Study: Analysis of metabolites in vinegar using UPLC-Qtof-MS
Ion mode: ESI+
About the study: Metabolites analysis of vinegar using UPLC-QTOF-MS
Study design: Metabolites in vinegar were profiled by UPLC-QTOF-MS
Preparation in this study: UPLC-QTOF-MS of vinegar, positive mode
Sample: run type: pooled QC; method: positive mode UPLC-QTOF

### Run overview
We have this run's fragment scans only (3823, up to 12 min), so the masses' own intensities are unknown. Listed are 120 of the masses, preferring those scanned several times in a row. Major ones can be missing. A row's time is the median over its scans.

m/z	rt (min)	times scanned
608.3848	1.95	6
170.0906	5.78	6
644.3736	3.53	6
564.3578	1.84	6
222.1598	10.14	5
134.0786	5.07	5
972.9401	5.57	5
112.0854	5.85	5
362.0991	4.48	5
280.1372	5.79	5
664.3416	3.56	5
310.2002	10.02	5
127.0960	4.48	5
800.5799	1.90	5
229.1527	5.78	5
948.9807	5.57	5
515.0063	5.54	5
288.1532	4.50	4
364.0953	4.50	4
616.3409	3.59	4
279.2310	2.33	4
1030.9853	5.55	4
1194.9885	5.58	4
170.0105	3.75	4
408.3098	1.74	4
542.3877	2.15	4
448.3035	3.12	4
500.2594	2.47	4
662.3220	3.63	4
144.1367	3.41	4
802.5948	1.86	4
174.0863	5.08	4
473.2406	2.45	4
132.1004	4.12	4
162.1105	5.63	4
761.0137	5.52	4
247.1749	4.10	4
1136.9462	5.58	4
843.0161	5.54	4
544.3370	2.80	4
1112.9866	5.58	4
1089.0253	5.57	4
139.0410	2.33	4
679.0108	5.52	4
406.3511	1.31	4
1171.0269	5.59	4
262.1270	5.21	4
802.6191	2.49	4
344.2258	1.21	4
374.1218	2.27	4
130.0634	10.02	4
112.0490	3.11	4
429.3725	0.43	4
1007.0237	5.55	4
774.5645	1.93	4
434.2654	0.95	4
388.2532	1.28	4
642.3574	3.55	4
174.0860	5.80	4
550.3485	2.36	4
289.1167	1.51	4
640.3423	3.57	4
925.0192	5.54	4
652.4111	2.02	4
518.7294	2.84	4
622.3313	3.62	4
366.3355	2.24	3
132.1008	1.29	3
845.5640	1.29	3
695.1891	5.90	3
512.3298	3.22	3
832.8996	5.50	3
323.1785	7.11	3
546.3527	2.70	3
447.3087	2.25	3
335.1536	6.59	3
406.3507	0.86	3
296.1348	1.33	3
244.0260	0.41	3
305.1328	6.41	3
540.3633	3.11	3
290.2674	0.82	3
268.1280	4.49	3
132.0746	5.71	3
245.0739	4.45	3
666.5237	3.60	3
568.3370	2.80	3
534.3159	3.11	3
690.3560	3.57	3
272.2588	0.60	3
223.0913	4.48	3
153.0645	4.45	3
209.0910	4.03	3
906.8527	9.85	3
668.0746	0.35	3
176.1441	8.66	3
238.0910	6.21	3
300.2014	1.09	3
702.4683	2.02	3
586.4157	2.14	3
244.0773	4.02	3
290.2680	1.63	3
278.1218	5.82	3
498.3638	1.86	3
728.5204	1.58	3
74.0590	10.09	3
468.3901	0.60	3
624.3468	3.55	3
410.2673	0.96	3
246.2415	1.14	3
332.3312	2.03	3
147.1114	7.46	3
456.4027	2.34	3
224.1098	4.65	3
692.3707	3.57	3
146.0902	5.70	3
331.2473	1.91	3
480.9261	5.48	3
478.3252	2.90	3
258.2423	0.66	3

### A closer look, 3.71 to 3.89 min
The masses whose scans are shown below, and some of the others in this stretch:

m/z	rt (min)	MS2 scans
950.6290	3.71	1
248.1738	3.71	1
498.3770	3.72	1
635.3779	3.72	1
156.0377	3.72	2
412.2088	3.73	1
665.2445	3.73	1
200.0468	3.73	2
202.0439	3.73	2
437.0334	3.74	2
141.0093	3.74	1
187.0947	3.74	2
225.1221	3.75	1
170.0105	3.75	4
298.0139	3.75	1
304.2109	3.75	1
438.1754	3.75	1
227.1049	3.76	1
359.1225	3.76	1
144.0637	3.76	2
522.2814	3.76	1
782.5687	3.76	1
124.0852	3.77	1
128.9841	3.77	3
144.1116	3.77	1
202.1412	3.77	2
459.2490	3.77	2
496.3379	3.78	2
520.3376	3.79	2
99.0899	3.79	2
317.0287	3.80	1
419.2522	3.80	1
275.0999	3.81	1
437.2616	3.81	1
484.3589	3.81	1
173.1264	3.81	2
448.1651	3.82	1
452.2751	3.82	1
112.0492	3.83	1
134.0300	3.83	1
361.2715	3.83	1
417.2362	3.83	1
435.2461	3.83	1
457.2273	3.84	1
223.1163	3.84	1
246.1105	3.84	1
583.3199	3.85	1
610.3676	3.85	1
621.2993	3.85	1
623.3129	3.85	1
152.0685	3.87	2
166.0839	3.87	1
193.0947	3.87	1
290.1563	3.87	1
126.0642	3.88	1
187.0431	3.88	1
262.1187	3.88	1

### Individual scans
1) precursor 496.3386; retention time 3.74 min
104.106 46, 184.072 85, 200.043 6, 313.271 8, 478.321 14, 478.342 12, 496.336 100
Lipid: LPC 16:0 (C24H50NO7P, [M+H]+). Branching and the place of the chain on the backbone are not determined.
Peak assignments:
104.106 C5H14NO+
184.072 C5H15NO4P+
313.271 C19H37O3+
478.321 C24H49NO6P+ loss of H2O
496.336 C24H51NO7P+ (precursor)

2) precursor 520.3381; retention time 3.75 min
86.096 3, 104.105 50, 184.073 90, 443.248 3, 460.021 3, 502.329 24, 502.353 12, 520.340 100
Level 3: LPC 18:2 | C26H50NO7P | [M+H]+. Double-bond position and branching are not determined.
Peak assignments:
104.105 C5H14NO+
502.329 C26H49NO6P+ loss of H2O
520.340 C26H51NO7P+ (precursor)

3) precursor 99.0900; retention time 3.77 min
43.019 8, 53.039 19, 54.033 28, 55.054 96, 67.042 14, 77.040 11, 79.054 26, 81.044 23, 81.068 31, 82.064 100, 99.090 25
Likely formula C5H10N2 ([M+H]+, ion C5H11N2+).
Peak assignments:
53.039 C4H5+ loss of CH6N2
54.033 C3H4N+ loss of C2H7N
55.054 C4H7+ loss of CH4N2
82.064 C5H8N+ loss of NH3
99.090 C5H11N2+ (precursor)

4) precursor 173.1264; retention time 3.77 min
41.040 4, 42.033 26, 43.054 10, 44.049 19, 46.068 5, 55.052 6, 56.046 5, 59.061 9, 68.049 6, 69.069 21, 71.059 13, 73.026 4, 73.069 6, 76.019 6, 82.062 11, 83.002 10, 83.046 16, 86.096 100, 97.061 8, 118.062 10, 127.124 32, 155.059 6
Likely formula C8H16N2O2 ([M+H]+, ion C8H17N2O2+). Likely class: Carboxylic acids and derivatives.
Possible structures for C8H16N2O2 [M+H]+ (probability):
CC(N)=NC(CC(C)C)C(=O)O (in silico) 0.15
something else 0.85
Peak assignments:
41.040 C3H5+
42.033 C2H4N+
43.054 C3H7+
44.049 C2H6N+
55.052 C4H7+
59.061 C2H7N2+
68.049 C4H6N+
69.069 C5H9+
71.059 C3H7N2+
86.096 C5H12N+ loss of C3H5NO2

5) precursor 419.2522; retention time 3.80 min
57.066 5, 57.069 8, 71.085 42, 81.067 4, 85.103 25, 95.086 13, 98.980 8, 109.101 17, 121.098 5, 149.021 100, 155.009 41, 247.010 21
The ion is C21H40O6P+. This ion alone may not settle the call.
Peak assignments:
57.069 C4H9+
71.085 C5H11+
81.067 C6H9+
95.086 C7H11+
109.101 C8H13+
149.021 C8H5O3+
155.009 C3H8O5P+

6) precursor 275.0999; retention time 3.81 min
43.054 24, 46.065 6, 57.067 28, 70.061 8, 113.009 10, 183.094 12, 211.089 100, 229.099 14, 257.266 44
By mass alone: 46.065 C2H8N+, 43.054 C3H7+.

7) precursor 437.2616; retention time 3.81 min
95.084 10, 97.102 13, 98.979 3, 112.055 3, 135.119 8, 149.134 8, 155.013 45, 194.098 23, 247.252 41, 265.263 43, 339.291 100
Probably LPA 18:1, C21H41O7P, as [M+H]+.
Peak assignments:
95.084 C7H11+
97.102 C7H13+
339.291 C21H39O3+ loss of H3PO4

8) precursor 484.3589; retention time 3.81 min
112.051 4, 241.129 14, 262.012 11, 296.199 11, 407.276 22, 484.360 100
Ranked ion formulas (unconfirmed): C27H50NO6+, score 0.46.

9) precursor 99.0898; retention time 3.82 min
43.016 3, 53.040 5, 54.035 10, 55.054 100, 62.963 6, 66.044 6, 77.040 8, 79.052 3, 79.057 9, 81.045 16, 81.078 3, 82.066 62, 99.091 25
The ion is C5H11N2+. Likely class: Organonitrogen compounds.
Possible structures for C5H10N2 [M+H]+ (probability):
5-aminopentanenitrile, N#CCCCCN 0.44
something else 0.56
Peak assignments:
53.040 C4H5+ loss of CH6N2
54.035 C3H4N+ loss of C2H7N
55.054 C4H7+ loss of CH4N2
82.066 C5H8N+ loss of NH3
99.091 C5H11N2+ (precursor)

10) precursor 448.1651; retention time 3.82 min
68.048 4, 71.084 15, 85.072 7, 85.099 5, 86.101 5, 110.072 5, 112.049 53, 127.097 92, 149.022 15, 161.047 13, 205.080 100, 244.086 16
By mass alone: 71.084 C5H11+. Ranked ion formulas (unconfirmed): C25H26N3O3S+, score 0.09.

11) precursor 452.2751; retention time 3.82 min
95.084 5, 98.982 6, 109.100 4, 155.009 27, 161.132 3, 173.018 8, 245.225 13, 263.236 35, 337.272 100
The ion is C21H43NO7P+. Likely class: Glycerophospholipids.
Peak assignments:
95.084 C7H11+
98.982 H4O4P+
109.100 C8H13+
155.009 C3H8O5P+
173.018 C3H10O6P+
245.225 C18H29+
263.236 C18H31O+

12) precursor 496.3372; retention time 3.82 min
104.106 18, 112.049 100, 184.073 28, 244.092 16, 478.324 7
The ion is C24H51NO7P+. Much of the strong signal is not assigned to this ion.

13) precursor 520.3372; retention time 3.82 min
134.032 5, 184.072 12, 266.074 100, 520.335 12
Ion formula probably C26H51NO7P+.

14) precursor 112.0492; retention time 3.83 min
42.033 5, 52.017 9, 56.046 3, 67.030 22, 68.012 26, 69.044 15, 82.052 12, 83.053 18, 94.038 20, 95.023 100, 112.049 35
Cytosine, C4H5N3O, [M+H]+, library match (level 2). SMILES Nc1ccnc(=O)[nH]1. Compound class: Organoheterocyclic compounds > Diazines.
Peak assignments:
42.033 C2H4N+ loss of C2H2N2O
52.017 C3H2N+ loss of CH4N2O
67.030 C3H3N2+ loss of CH3NO
68.012 C3H2NO+ loss of CH4N2
69.044 C3H5N2+ loss of HNCO
94.038 C4H4N3+ loss of H2O
95.023 C4H3N2O+ loss of NH3
112.049 C4H6N3O+ (precursor)

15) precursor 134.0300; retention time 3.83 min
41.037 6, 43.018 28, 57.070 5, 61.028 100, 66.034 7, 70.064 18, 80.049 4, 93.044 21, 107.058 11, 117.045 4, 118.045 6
Appears at about the same time as scan 14, and together they fit one molecule, C4H5N3O, as [M+H]+ there and [M+Na]+ here. [M+Na]+ of C4H5N3O, probably Cytosine, N=c1ccnc(O)[nH]1. Likely class: Diazines. This ion alone may not settle the call.
Peak assignments:
41.037 C3H5+ loss of CN3NaO
43.018 C2H3O+ loss of C2H2N3Na
66.034 C4H4N+ loss of HN2NaO

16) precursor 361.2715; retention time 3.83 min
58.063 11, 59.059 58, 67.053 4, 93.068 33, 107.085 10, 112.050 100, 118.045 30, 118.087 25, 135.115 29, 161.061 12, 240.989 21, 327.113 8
Ion formula probably C23H37O3+. Likely class: Steroids and steroid derivatives.
Possible structures for C23H36O3 [M+H]+ (probability):
Drostanolone propionate, CCC(=O)OC1CCC2C3CCC4CC(=O)C(C)CC4(C)C3CCC12C 0.38
something else 0.62
Peak assignments:
93.068 C7H9+
107.085 C8H11+
135.115 C10H15+

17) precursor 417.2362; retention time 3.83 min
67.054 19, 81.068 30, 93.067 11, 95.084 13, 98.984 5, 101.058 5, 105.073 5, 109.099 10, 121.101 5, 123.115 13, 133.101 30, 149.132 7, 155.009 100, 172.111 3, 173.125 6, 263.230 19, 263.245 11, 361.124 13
Ion formula probably C21H38O6P+.
Possible structures for C21H37O6P [M+H]+ (probability):
CPA(18:2(9Z,12Z)/0:0), CCCCCC=CCC=CCCCCCCCC(=O)OCC1COP(=O)(O)O1 0.43
something else 0.57
Peak assignments:
67.054 C5H7+
81.068 C6H9+
95.084 C7H11+
98.984 H4O4P+
101.058 C5H9O2+
109.099 C8H13+
121.101 C9H13+
123.115 C9H15+
133.101 C10H13+
149.132 C11H17+
155.009 C3H8O5P+

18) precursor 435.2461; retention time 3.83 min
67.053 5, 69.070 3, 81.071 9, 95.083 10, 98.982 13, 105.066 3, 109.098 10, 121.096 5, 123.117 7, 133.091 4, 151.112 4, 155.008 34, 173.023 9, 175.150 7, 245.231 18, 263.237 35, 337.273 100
Tentatively the lipid LPA 18:2 (C21H39O7P, [M+H]+).
Peak assignments:
67.053 C5H7+
95.083 C7H11+
98.982 H4O4P+
123.117 C9H15+
151.112 C10H15O+
155.008 C3H8O5P+
263.237 C18H31O+
337.273 C21H37O3+ loss of H3PO4

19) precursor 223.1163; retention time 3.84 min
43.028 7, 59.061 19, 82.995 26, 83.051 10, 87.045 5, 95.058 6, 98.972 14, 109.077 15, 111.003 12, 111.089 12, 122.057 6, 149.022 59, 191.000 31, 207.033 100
By mass alone: 87.045 C4H7O2+, 59.061 C2H7N2+.

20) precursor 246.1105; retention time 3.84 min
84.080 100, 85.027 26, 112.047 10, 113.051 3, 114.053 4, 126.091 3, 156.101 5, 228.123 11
Ranked ion formulas (unconfirmed): C14H16NO3+, score 0.88. Top candidate: [M+H]+ of C14H15NO3. Under C14H16NO3+: assigned product ions: 85.027 C4H5O2+, 84.080 C5H10N+.

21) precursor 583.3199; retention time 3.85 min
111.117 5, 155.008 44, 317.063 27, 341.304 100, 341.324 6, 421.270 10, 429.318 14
Probably LPI 18:0, C27H53O12P, as [M+H-H2O]+.
Peak assignments:
111.117 C8H15+
155.008 C3H8O5P+
341.304 C21H41O3+
421.270 C21H42O6P+
429.318 C24H45O6+

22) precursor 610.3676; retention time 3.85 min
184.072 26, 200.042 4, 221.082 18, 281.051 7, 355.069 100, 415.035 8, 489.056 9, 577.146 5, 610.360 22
Likely siloxane background ion.

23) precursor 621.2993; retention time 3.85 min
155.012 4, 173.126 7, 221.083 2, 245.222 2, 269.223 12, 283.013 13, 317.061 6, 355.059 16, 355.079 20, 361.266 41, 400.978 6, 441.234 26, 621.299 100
Probably LPI 18:1, C27H51O12P, as [M+Na]+. This ion alone may not settle the call.
Peak assignments:
361.266 C21H38NaO3+
441.234 C21H39NaO6P+
621.299 C27H51NaO12P+ (precursor)

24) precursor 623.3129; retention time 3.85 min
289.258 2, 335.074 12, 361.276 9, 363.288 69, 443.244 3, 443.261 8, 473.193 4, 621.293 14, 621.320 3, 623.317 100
Tentatively the lipid LPI 20:3 (C29H51O12P, [M+H]+).
Peak assignments:
361.276 C23H37O3+
363.288 C23H39O3+
443.261 C23H39O8+
623.317 C29H52O12P+ (precursor)

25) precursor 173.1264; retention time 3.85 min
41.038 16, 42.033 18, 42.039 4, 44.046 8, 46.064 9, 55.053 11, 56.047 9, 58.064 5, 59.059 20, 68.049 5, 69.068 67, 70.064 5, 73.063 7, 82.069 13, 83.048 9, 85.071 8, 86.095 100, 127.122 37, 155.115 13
The ion is C8H17N2O2+. Likely class: Carboxylic acids and derivatives.
Peak assignments:
41.038 C3H5+
42.033 C2H4N+
46.064 C2H8N+
55.053 C4H7+
56.047 C3H6N+
58.064 C3H8N+
59.059 C2H7N2+
68.049 C4H6N+
69.068 C5H9+
70.064 C4H8N+
73.063 C4H9O+
83.048 C5H7O+ loss of C3H10N2O
86.095 C5H12N+ loss of C3H5NO2
127.122 C7H15N2+ loss of CH2O2

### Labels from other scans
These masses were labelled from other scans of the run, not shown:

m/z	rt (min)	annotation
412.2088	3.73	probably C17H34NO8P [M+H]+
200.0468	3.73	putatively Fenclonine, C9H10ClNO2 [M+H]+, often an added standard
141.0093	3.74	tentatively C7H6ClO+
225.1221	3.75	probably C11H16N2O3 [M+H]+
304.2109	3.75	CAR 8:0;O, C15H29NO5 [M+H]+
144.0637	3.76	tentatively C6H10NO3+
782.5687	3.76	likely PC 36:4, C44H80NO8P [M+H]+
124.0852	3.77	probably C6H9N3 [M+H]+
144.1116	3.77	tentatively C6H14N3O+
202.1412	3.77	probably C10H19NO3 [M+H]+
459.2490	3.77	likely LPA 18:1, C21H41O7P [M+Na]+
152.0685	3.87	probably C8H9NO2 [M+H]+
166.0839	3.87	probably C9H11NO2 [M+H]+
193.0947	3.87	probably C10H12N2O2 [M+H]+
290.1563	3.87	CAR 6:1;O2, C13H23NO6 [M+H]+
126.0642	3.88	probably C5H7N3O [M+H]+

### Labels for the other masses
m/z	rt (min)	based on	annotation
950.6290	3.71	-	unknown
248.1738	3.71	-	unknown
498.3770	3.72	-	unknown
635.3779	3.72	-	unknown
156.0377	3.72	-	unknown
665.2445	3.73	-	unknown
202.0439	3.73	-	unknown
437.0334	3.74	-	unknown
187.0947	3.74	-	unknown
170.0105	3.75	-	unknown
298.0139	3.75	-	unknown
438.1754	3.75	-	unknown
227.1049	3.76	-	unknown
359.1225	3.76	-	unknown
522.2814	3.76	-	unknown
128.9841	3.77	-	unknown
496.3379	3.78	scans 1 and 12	LPC 16:0, C24H50NO7P [M+H]+
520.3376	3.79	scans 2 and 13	LPC 18:2, C26H50NO7P [M+H]+
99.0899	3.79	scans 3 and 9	probably C5H10N2 [M+H]+
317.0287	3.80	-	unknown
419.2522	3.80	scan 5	probably C21H40O6P+
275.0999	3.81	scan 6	unknown
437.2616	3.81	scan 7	likely LPA 18:1, C21H41O7P [M+H]+
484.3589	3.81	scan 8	unknown
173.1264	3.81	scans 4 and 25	probably C8H16N2O2 [M+H]+
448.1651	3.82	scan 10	unknown
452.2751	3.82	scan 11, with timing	probably [M+NH4]+ of the molecule that gives 435.2461 (tentatively LPA 18:2)
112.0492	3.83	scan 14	putatively Cytosine, C4H5N3O [M+H]+
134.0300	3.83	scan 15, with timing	probably [M+Na]+ of the molecule that gives 112.0492 (putatively Cytosine)
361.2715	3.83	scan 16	tentatively C23H37O3+
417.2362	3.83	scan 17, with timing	probably [M+H-H2O]+ of the molecule that gives 435.2461 (tentatively LPA 18:2)
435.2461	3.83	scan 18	tentatively LPA 18:2, C21H39O7P [M+H]+
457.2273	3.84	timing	probably [M+Na]+ of the molecule that gives 435.2461 (tentatively LPA 18:2)
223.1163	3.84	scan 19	unknown
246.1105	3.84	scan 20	unknown
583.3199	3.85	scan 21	likely LPI 18:0, C27H53O12P [M+H-H2O]+
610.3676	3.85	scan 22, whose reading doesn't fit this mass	unknown
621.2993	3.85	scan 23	likely LPI 18:1, C27H51O12P [M+Na]+
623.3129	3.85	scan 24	tentatively LPI 20:3, C29H51O12P [M+H]+
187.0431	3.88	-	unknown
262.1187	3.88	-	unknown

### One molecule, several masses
- At 3.83 min, 2 masses probably come from one molecule, putatively Cytosine (C4H5N3O): 112.0492 [M+H]+ and 134.0300 [M+Na]+.
- At 3.83 min, 4 masses probably come from one molecule, tentatively LPA 18:2 (C21H39O7P): 435.2461 [M+H]+, 457.2273 [M+Na]+, 452.2751 [M+NH4]+ and 417.2362 [M+H-H2O]+.